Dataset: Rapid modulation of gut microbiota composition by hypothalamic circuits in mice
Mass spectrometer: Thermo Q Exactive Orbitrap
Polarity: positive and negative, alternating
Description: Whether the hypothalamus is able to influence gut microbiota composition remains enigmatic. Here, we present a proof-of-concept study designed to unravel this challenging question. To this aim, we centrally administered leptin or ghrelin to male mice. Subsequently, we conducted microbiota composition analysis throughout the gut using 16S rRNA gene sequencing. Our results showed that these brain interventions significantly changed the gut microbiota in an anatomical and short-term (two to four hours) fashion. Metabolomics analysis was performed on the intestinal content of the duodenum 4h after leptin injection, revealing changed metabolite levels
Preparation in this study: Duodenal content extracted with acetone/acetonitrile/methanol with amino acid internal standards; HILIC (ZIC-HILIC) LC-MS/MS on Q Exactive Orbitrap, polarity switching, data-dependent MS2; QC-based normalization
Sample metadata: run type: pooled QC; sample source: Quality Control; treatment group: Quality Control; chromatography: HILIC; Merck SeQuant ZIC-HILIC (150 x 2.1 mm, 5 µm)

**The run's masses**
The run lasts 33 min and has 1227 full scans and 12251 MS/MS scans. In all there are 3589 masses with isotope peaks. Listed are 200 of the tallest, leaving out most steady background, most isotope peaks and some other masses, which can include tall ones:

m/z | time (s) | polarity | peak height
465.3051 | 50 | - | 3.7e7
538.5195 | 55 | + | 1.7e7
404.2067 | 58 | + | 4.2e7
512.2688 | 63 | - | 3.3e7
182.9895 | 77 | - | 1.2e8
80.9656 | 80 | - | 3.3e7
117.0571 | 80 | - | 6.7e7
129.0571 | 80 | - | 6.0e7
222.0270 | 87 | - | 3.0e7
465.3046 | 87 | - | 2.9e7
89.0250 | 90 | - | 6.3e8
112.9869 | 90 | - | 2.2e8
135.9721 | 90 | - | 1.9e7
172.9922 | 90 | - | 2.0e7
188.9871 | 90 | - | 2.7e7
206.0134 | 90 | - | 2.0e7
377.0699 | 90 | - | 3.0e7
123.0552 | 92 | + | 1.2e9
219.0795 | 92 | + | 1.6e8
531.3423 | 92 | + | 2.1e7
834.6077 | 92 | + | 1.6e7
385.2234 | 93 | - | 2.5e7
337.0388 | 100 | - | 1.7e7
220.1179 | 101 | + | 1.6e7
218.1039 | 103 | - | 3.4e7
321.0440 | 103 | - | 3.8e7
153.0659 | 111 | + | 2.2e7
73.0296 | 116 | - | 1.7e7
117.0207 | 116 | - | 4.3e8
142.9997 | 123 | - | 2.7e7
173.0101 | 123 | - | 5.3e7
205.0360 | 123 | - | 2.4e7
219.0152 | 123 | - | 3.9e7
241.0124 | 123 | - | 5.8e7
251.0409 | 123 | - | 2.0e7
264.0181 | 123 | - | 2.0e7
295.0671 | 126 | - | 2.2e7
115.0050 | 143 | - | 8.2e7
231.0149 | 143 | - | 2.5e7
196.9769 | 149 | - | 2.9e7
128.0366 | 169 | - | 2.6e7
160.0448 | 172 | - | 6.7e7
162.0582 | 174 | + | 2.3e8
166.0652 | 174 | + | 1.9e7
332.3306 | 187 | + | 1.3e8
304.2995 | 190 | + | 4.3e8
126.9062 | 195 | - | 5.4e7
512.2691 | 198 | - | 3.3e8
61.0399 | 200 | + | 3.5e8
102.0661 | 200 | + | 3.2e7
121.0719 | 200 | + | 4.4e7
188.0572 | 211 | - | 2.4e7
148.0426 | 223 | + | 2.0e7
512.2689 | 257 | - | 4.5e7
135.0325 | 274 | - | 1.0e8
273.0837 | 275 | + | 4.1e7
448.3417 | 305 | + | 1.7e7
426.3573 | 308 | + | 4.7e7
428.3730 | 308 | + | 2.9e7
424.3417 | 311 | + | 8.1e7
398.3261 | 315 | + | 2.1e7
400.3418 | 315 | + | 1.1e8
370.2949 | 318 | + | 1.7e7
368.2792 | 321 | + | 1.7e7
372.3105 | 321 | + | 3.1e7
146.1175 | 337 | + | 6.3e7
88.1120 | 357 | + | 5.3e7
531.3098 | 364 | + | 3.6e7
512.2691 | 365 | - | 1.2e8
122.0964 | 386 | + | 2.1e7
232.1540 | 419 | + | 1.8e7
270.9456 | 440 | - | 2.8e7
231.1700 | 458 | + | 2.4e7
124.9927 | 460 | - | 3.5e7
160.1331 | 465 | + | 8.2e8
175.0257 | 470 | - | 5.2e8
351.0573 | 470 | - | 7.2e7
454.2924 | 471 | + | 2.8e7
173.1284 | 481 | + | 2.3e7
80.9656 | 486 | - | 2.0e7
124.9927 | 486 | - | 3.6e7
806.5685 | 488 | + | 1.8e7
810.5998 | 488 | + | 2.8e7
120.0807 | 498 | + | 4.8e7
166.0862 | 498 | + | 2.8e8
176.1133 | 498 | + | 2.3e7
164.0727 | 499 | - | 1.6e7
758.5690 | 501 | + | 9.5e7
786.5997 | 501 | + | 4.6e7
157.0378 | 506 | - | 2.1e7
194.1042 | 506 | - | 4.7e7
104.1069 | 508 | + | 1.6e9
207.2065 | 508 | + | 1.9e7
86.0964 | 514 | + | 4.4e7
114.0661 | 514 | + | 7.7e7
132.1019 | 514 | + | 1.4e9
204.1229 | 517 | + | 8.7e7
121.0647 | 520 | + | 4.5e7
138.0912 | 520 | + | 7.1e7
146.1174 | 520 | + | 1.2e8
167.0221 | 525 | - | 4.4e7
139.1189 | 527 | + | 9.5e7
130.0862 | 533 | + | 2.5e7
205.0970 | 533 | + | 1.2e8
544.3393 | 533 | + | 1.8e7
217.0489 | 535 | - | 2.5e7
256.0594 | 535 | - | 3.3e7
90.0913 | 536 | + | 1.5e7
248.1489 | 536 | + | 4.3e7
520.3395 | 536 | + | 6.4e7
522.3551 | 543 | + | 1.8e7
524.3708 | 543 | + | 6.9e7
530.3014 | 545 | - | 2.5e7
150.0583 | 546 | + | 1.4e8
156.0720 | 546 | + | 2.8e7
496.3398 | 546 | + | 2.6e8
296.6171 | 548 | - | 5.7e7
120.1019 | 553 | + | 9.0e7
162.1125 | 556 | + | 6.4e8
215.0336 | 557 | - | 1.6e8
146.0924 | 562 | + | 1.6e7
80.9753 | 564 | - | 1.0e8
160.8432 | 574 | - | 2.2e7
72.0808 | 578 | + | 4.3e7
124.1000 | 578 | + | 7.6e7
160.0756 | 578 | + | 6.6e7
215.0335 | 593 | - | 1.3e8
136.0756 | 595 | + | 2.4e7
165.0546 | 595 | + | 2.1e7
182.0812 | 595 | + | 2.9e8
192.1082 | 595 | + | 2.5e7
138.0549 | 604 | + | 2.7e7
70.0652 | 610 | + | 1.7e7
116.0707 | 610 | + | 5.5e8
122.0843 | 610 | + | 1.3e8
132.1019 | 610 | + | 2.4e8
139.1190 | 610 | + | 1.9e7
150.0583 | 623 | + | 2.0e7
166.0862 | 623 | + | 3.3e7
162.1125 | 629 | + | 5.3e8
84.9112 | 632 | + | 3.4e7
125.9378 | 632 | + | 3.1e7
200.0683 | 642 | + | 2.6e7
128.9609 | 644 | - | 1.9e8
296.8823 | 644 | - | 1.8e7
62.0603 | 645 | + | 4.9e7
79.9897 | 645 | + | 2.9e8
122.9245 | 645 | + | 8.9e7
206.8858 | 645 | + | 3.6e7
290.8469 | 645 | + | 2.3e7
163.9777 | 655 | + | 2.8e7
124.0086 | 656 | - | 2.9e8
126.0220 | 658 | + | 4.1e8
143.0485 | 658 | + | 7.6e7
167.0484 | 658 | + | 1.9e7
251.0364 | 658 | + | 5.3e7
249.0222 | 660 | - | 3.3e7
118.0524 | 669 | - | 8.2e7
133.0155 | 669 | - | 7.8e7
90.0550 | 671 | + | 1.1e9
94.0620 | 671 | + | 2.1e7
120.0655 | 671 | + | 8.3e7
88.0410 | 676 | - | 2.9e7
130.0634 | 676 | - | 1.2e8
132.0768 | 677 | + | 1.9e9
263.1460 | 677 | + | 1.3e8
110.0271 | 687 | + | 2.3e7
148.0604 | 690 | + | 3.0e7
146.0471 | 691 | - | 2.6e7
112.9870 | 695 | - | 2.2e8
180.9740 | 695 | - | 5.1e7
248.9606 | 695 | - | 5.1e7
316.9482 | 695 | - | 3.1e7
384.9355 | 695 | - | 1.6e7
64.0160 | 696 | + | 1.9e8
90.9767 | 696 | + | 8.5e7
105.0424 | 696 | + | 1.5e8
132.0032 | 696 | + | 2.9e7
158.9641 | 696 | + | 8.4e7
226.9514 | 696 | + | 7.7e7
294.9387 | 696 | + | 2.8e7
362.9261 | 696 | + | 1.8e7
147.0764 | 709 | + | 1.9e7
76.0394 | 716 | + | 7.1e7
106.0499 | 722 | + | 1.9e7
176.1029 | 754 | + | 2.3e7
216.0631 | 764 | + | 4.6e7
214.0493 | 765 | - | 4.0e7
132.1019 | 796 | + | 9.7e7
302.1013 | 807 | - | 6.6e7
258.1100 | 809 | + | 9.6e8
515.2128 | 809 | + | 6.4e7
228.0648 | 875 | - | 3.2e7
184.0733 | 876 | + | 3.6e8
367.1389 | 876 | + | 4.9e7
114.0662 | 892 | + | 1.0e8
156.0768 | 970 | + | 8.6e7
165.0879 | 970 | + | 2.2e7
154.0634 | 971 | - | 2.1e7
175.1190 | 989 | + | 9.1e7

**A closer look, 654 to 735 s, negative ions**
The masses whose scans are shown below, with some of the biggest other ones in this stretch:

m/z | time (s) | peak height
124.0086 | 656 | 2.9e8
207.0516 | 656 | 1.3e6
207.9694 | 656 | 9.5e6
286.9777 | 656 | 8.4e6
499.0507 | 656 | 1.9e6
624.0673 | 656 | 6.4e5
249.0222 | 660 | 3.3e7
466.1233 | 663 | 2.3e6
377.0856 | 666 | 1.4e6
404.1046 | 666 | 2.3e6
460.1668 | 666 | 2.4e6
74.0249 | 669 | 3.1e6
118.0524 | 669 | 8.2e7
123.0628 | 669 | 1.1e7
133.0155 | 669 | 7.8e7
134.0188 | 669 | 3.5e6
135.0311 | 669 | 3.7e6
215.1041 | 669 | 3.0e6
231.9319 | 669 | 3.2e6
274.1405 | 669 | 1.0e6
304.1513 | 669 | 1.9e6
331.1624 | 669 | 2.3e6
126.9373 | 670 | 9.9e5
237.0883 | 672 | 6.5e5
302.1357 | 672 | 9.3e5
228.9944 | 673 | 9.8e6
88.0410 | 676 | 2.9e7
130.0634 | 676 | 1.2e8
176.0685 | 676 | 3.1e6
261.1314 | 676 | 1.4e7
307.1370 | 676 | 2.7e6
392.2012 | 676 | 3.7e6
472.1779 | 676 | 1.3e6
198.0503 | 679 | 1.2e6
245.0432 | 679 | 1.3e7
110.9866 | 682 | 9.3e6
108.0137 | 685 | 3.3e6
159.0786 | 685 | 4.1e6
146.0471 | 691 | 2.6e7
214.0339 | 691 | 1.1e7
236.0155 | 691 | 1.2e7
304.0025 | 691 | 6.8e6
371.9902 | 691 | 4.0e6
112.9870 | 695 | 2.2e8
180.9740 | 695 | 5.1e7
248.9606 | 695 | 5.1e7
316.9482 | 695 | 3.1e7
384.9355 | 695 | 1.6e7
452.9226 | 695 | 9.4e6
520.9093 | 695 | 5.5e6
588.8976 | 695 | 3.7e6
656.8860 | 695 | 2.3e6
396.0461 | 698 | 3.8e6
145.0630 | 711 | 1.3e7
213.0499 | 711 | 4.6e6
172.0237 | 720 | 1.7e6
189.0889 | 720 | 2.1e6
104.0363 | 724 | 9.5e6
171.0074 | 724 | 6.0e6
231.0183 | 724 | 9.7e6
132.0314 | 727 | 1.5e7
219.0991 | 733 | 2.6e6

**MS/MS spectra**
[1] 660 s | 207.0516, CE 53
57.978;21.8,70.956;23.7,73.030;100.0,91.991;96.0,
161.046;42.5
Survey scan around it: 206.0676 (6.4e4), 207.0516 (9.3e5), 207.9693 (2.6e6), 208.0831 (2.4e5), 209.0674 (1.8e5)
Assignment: Composition C7H11O7-; not identified further. This scan alone may not settle the call.
Peaks: m/z 161.046 C6H9O5- (CH2O2 lost) | m/z 73.030 C3H5O2-

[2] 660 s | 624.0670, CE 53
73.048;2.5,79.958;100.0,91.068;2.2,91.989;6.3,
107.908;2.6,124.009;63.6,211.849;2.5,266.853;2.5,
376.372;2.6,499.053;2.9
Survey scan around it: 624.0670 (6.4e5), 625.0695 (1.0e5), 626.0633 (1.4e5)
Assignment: Tentative formulas, best first: C17H28N3O16P2S-, score 0.22.

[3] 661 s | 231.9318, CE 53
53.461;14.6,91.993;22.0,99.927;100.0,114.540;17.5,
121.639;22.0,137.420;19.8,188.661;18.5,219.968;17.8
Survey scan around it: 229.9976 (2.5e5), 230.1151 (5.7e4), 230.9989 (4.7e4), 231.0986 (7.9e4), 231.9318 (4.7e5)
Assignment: Reads as inorganic or metal-containing ion. This scan alone may not settle the call.

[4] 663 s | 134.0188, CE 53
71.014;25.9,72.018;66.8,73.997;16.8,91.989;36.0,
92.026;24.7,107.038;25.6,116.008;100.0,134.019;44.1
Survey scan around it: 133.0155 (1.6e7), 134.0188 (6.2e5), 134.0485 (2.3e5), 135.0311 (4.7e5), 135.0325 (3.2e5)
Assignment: Tentative composition C5HN4O-. The selected precursor is its M+1 isotope peak.

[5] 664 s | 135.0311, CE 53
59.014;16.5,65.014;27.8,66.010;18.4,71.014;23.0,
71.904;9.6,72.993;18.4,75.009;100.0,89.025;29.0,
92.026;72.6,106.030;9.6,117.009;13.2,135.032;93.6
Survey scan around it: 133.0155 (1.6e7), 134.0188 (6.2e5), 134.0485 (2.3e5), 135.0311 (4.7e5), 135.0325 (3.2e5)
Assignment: Composition C5H3N4O-; not identified further. The spectrum may be mixed.

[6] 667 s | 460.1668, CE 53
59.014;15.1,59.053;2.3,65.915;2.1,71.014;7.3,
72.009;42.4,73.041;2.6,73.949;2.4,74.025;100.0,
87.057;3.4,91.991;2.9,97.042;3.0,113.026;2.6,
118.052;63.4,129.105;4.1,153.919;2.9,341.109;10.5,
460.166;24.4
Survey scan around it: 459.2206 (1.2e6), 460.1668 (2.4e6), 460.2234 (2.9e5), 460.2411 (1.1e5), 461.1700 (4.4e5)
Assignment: Low-mass fragments fit 74.025 C2H4NO2-, 72.009 C2H2NO2-, 71.014 C3H3O2-, 59.014 C2H3O2-. Possible markers: 74.025 (glycinate).

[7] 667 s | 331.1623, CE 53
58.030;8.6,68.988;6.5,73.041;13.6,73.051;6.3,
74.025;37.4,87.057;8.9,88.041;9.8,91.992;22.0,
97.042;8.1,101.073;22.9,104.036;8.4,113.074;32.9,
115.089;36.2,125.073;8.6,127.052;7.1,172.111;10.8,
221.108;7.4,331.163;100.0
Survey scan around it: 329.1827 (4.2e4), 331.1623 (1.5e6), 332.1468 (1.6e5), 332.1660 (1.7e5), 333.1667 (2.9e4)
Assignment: C13H23N4O6-; most likely C13H24N4O6 as [M-H]-. No structure assigned.

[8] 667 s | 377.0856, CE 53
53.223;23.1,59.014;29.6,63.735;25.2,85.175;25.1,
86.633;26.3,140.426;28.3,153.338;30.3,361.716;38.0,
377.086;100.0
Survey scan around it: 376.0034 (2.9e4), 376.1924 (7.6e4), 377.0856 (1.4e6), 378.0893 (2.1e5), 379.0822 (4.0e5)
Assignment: Tentative composition C12H22ClO11-. This ion alone may not settle the call. Much of the strong signal is not assigned to this ion.

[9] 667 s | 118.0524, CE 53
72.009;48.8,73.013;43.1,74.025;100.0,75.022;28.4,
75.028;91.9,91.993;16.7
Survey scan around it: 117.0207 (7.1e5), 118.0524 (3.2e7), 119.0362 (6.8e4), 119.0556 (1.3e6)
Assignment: Low-mass fragments fit 74.025 C2H4NO2-, 72.009 C2H2NO2-. Possible markers: 74.025 (glycinate).

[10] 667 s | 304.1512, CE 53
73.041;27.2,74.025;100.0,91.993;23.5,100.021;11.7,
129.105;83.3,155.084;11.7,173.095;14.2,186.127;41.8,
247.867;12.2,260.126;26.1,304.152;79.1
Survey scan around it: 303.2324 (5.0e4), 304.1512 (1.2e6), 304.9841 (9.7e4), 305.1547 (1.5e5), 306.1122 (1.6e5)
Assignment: C12H22N3O6-; most likely C12H23N3O6 as [M-H]-. No structure assigned.
Chance of each structure for C12H23N3O6 [M-H]-: Ser-Val-Thr, CC(C)C(NC(=O)C(N)CO)C(=O)NC(C(=O)O)C(C)O: 0.25 | Thr-Val-Ser, CC(C)C(NC(=O)C(N)C(C)O)C(=O)NC(CO)C(=O)O: 0.05 | something else: 0.70
Peaks: m/z 304.152 precursor | m/z 260.126 C10H18N3O5- (C2H4O lost) | m/z 74.025 C2H4NO2- | m/z 73.041 C2H5N2O-

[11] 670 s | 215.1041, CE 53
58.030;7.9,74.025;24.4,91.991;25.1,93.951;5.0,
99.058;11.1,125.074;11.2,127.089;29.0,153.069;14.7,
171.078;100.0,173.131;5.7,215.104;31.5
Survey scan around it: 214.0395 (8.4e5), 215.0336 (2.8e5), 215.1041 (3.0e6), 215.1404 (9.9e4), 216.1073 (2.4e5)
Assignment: [M-H]- of C9H16N2O4; probably prolylthreonine, CC(O)C(NC(=O)C1CCCN1)C(=O)O or a near isomer.
Peaks: m/z 215.104 precursor | m/z 171.078 C7H11N2O3- (C2H4O lost) | m/z 74.025 C2H4NO2- | m/z 58.030 C2H4NO-

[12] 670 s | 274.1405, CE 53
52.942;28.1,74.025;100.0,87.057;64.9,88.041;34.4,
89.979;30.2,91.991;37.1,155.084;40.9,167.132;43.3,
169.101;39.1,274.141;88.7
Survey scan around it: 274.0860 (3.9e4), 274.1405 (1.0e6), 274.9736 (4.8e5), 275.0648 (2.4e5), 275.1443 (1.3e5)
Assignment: C11H20N3O5-; most likely C11H21N3O5 as [M-H]-. No structure assigned. This scan alone may not settle the call.
Chance of each structure for C11H21N3O5 [M-H]-: Ile-Gly-Ser, CCC(C)C(N)C(=O)NCC(=O)NC(CO)C(=O)O: 0.14 | Leu-Gly-Ser, CC(C)CC(N)C(=O)NCC(=O)NC(CO)C(=O)O: 0.08 | Ile-Ser-Gly, CCC(C)C(N)C(=O)NC(CO)C(=O)NCC(=O)O: 0.06 | something else: 0.72
Peaks: m/z 274.141 precursor | m/z 155.084 C7H11N2O2- | m/z 88.041 C3H6NO2- | m/z 87.057 C3H7N2O- | m/z 74.025 C2H4NO2-

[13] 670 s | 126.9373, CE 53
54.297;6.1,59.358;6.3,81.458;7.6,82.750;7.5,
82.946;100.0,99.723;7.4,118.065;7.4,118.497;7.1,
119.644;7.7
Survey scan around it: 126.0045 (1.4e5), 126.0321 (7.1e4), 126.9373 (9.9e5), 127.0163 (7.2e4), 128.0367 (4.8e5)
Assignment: Reads as inorganic or metal-containing ion. This scan alone may not settle the call.

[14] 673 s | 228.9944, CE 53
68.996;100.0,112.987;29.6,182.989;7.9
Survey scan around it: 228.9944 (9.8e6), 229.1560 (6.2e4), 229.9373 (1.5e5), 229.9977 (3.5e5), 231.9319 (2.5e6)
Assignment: Tentative composition C4H3F6O4-.
Peaks: m/z 182.989 C3HF6O2- (CH2O2 lost) | m/z 68.996 CF3-

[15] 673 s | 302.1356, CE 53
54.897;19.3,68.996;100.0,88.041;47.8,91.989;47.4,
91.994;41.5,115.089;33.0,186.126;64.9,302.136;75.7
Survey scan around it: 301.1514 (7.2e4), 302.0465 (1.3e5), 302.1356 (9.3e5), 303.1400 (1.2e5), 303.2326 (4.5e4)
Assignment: Composition C12H20N3O6-; not identified further. This scan alone may not settle the call.

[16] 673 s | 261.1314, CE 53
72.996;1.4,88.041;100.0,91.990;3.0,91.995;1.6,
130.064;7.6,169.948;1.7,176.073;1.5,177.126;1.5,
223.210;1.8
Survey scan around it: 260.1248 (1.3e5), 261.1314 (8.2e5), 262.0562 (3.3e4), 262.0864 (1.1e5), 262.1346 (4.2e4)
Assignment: Tentative composition C8H17N6O4-.
Peaks: m/z 88.041 C3H6NO2-

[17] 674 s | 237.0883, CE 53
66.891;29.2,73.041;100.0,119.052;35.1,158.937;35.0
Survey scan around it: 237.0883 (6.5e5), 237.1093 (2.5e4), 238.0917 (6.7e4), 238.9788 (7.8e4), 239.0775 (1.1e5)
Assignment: [M-H]- of C11H14N2O4; probably Gly-Tyr, NCC(=O)NC(Cc1ccc(O)cc1)C(=O)O or a near isomer.
Peaks: m/z 73.041 C2H5N2O-

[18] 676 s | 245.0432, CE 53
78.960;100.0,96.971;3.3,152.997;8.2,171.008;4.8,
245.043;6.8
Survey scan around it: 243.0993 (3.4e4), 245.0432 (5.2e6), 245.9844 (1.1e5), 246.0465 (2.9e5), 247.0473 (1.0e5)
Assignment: Tentatively glycero-3-phospho-(1'-glycerol), O=P(O)(OCC(O)CO)OCC(O)CO (C6H15O8P, [M-H]-).
Chance of each structure for C6H15O8P [M-H]-: glycero-3-phospho-(1'-glycerol), O=P(O)(OCC(O)CO)OCC(O)CO: 0.57 | bis(1,3-dihydroxypropan-2-yl) hydrogen phosphate, O=P(O)(OC(CO)CO)OC(CO)CO: 0.08 | something else: 0.35
Peaks: m/z 245.043 precursor | m/z 171.008 C3H8O6P- (C3H6O2 lost) | m/z 78.960 O3P-

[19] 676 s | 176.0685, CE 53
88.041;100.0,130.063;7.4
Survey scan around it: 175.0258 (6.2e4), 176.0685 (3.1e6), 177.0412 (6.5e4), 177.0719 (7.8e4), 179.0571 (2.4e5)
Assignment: Tentative composition C5H10N3O4-.
Peaks: m/z 130.063 C4H8N3O2- (CH2O2 lost) | m/z 88.041 C3H6NO2- (C2H4N2O2 lost)

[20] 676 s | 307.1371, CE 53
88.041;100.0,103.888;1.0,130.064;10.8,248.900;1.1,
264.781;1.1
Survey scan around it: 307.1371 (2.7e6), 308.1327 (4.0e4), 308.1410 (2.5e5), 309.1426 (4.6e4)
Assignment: Tentative composition C9H19N6O6-. This ion alone may not settle the call.
Peaks: m/z 88.041 C3H6NO2-

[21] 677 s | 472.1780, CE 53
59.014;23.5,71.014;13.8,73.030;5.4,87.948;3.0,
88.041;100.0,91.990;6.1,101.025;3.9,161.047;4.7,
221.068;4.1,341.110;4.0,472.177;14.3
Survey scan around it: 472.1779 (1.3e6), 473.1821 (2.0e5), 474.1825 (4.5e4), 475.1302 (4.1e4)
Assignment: Low-mass fragments fit 73.030 C3H5O2-, 71.014 C3H3O2-, 59.014 C2H3O2-.

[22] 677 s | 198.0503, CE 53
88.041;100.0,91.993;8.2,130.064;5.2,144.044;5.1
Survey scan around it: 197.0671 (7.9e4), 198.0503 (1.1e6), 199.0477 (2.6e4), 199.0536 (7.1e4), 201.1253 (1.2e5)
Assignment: Tentative composition C5H9N3NaO4-. This ion alone may not settle the call.
Peaks: m/z 88.041 C3H6NO2-

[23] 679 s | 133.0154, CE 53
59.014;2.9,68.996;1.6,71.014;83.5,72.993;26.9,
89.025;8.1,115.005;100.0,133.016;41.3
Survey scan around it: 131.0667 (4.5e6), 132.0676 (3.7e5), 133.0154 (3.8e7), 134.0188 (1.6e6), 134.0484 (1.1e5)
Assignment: Tentative composition C5HN4O-. This scan alone may not settle the call.

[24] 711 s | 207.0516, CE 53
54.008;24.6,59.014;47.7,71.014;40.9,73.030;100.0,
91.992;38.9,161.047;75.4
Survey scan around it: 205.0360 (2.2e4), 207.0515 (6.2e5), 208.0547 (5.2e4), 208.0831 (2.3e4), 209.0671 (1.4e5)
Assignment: Composition C7H11O7-; not identified further.
Peaks: m/z 73.030 C3H5O2- | m/z 71.014 C3H3O2- | m/z 59.014 C2H3O2-

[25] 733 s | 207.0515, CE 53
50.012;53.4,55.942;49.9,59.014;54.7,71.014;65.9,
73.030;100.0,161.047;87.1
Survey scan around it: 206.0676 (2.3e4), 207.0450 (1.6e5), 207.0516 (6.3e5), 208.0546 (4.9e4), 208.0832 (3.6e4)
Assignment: Composition C7H11O7-; not identified further.
Peaks: m/z 73.030 C3H5O2- | m/z 71.014 C3H3O2- | m/z 59.014 C2H3O2-

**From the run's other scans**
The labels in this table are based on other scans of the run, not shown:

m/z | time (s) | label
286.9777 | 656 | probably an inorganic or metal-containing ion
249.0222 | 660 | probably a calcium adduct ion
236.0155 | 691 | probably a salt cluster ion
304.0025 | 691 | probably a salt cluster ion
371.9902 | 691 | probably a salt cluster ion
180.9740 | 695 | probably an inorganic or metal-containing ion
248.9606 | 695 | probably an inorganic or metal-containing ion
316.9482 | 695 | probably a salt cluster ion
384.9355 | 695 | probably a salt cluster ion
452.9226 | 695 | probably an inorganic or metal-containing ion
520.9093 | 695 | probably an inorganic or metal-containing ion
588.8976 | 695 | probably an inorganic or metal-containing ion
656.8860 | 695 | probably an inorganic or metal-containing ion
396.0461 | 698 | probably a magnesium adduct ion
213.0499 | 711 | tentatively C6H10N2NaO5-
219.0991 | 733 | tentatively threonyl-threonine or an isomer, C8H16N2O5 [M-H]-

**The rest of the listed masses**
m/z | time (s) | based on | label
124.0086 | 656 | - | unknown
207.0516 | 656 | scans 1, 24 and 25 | probably C7H11O7-
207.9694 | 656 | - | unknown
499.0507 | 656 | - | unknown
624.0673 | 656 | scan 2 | unknown
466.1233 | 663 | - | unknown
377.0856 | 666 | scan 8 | tentatively C12H22ClO11- (the spectrum may be mixed)
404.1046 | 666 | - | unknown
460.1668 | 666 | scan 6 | unknown
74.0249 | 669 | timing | probably an in-source fragment of the molecule that gives 215.1041 (likely prolylthreonine or an isomer)
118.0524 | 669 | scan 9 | unknown
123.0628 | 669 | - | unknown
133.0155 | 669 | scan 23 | tentatively C5HN4O-
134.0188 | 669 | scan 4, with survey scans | probably an isotope peak of 133.0155
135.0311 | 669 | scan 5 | probably C5H3N4O- (the spectrum may be mixed)
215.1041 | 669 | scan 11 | likely prolylthreonine or an isomer, C9H16N2O4 [M-H]-
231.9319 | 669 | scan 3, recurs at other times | probably an inorganic or metal-containing ion (perhaps background, or a peak's tail)
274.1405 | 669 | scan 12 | probably C11H21N3O5 [M-H]-
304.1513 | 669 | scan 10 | probably C12H23N3O6 [M-H]-
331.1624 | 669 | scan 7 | probably C13H24N4O6 [M-H]-
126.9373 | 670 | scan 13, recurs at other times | probably an inorganic or metal-containing ion (perhaps background, or a peak's tail)
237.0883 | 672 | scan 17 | likely Gly-Tyr or an isomer, C11H14N2O4 [M-H]-
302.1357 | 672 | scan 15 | probably C12H20N3O6-
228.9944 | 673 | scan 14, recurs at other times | tentatively C4H3F6O4- (perhaps background, or a peak's tail)
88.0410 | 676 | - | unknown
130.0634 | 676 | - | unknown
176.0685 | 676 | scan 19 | tentatively C5H10N3O4-
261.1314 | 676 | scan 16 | tentatively C8H17N6O4-
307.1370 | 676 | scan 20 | tentatively C9H19N6O6-
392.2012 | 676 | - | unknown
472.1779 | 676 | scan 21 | unknown
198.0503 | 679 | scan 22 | tentatively C5H9N3NaO4-
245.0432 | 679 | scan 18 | tentatively glycero-3-phospho-(1'-glycerol), C6H15O8P [M-H]-
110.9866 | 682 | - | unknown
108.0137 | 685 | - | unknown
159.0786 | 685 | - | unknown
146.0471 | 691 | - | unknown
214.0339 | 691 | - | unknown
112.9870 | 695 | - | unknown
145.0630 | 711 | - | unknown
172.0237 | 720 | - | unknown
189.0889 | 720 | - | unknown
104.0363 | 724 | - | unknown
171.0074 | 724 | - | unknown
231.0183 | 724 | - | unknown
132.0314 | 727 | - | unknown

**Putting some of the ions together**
- At 669 s, 2 masses probably come from one molecule, likely prolylthreonine or an isomer (C9H16N2O4): 215.1041 [M-H]- and 74.0249 fragment.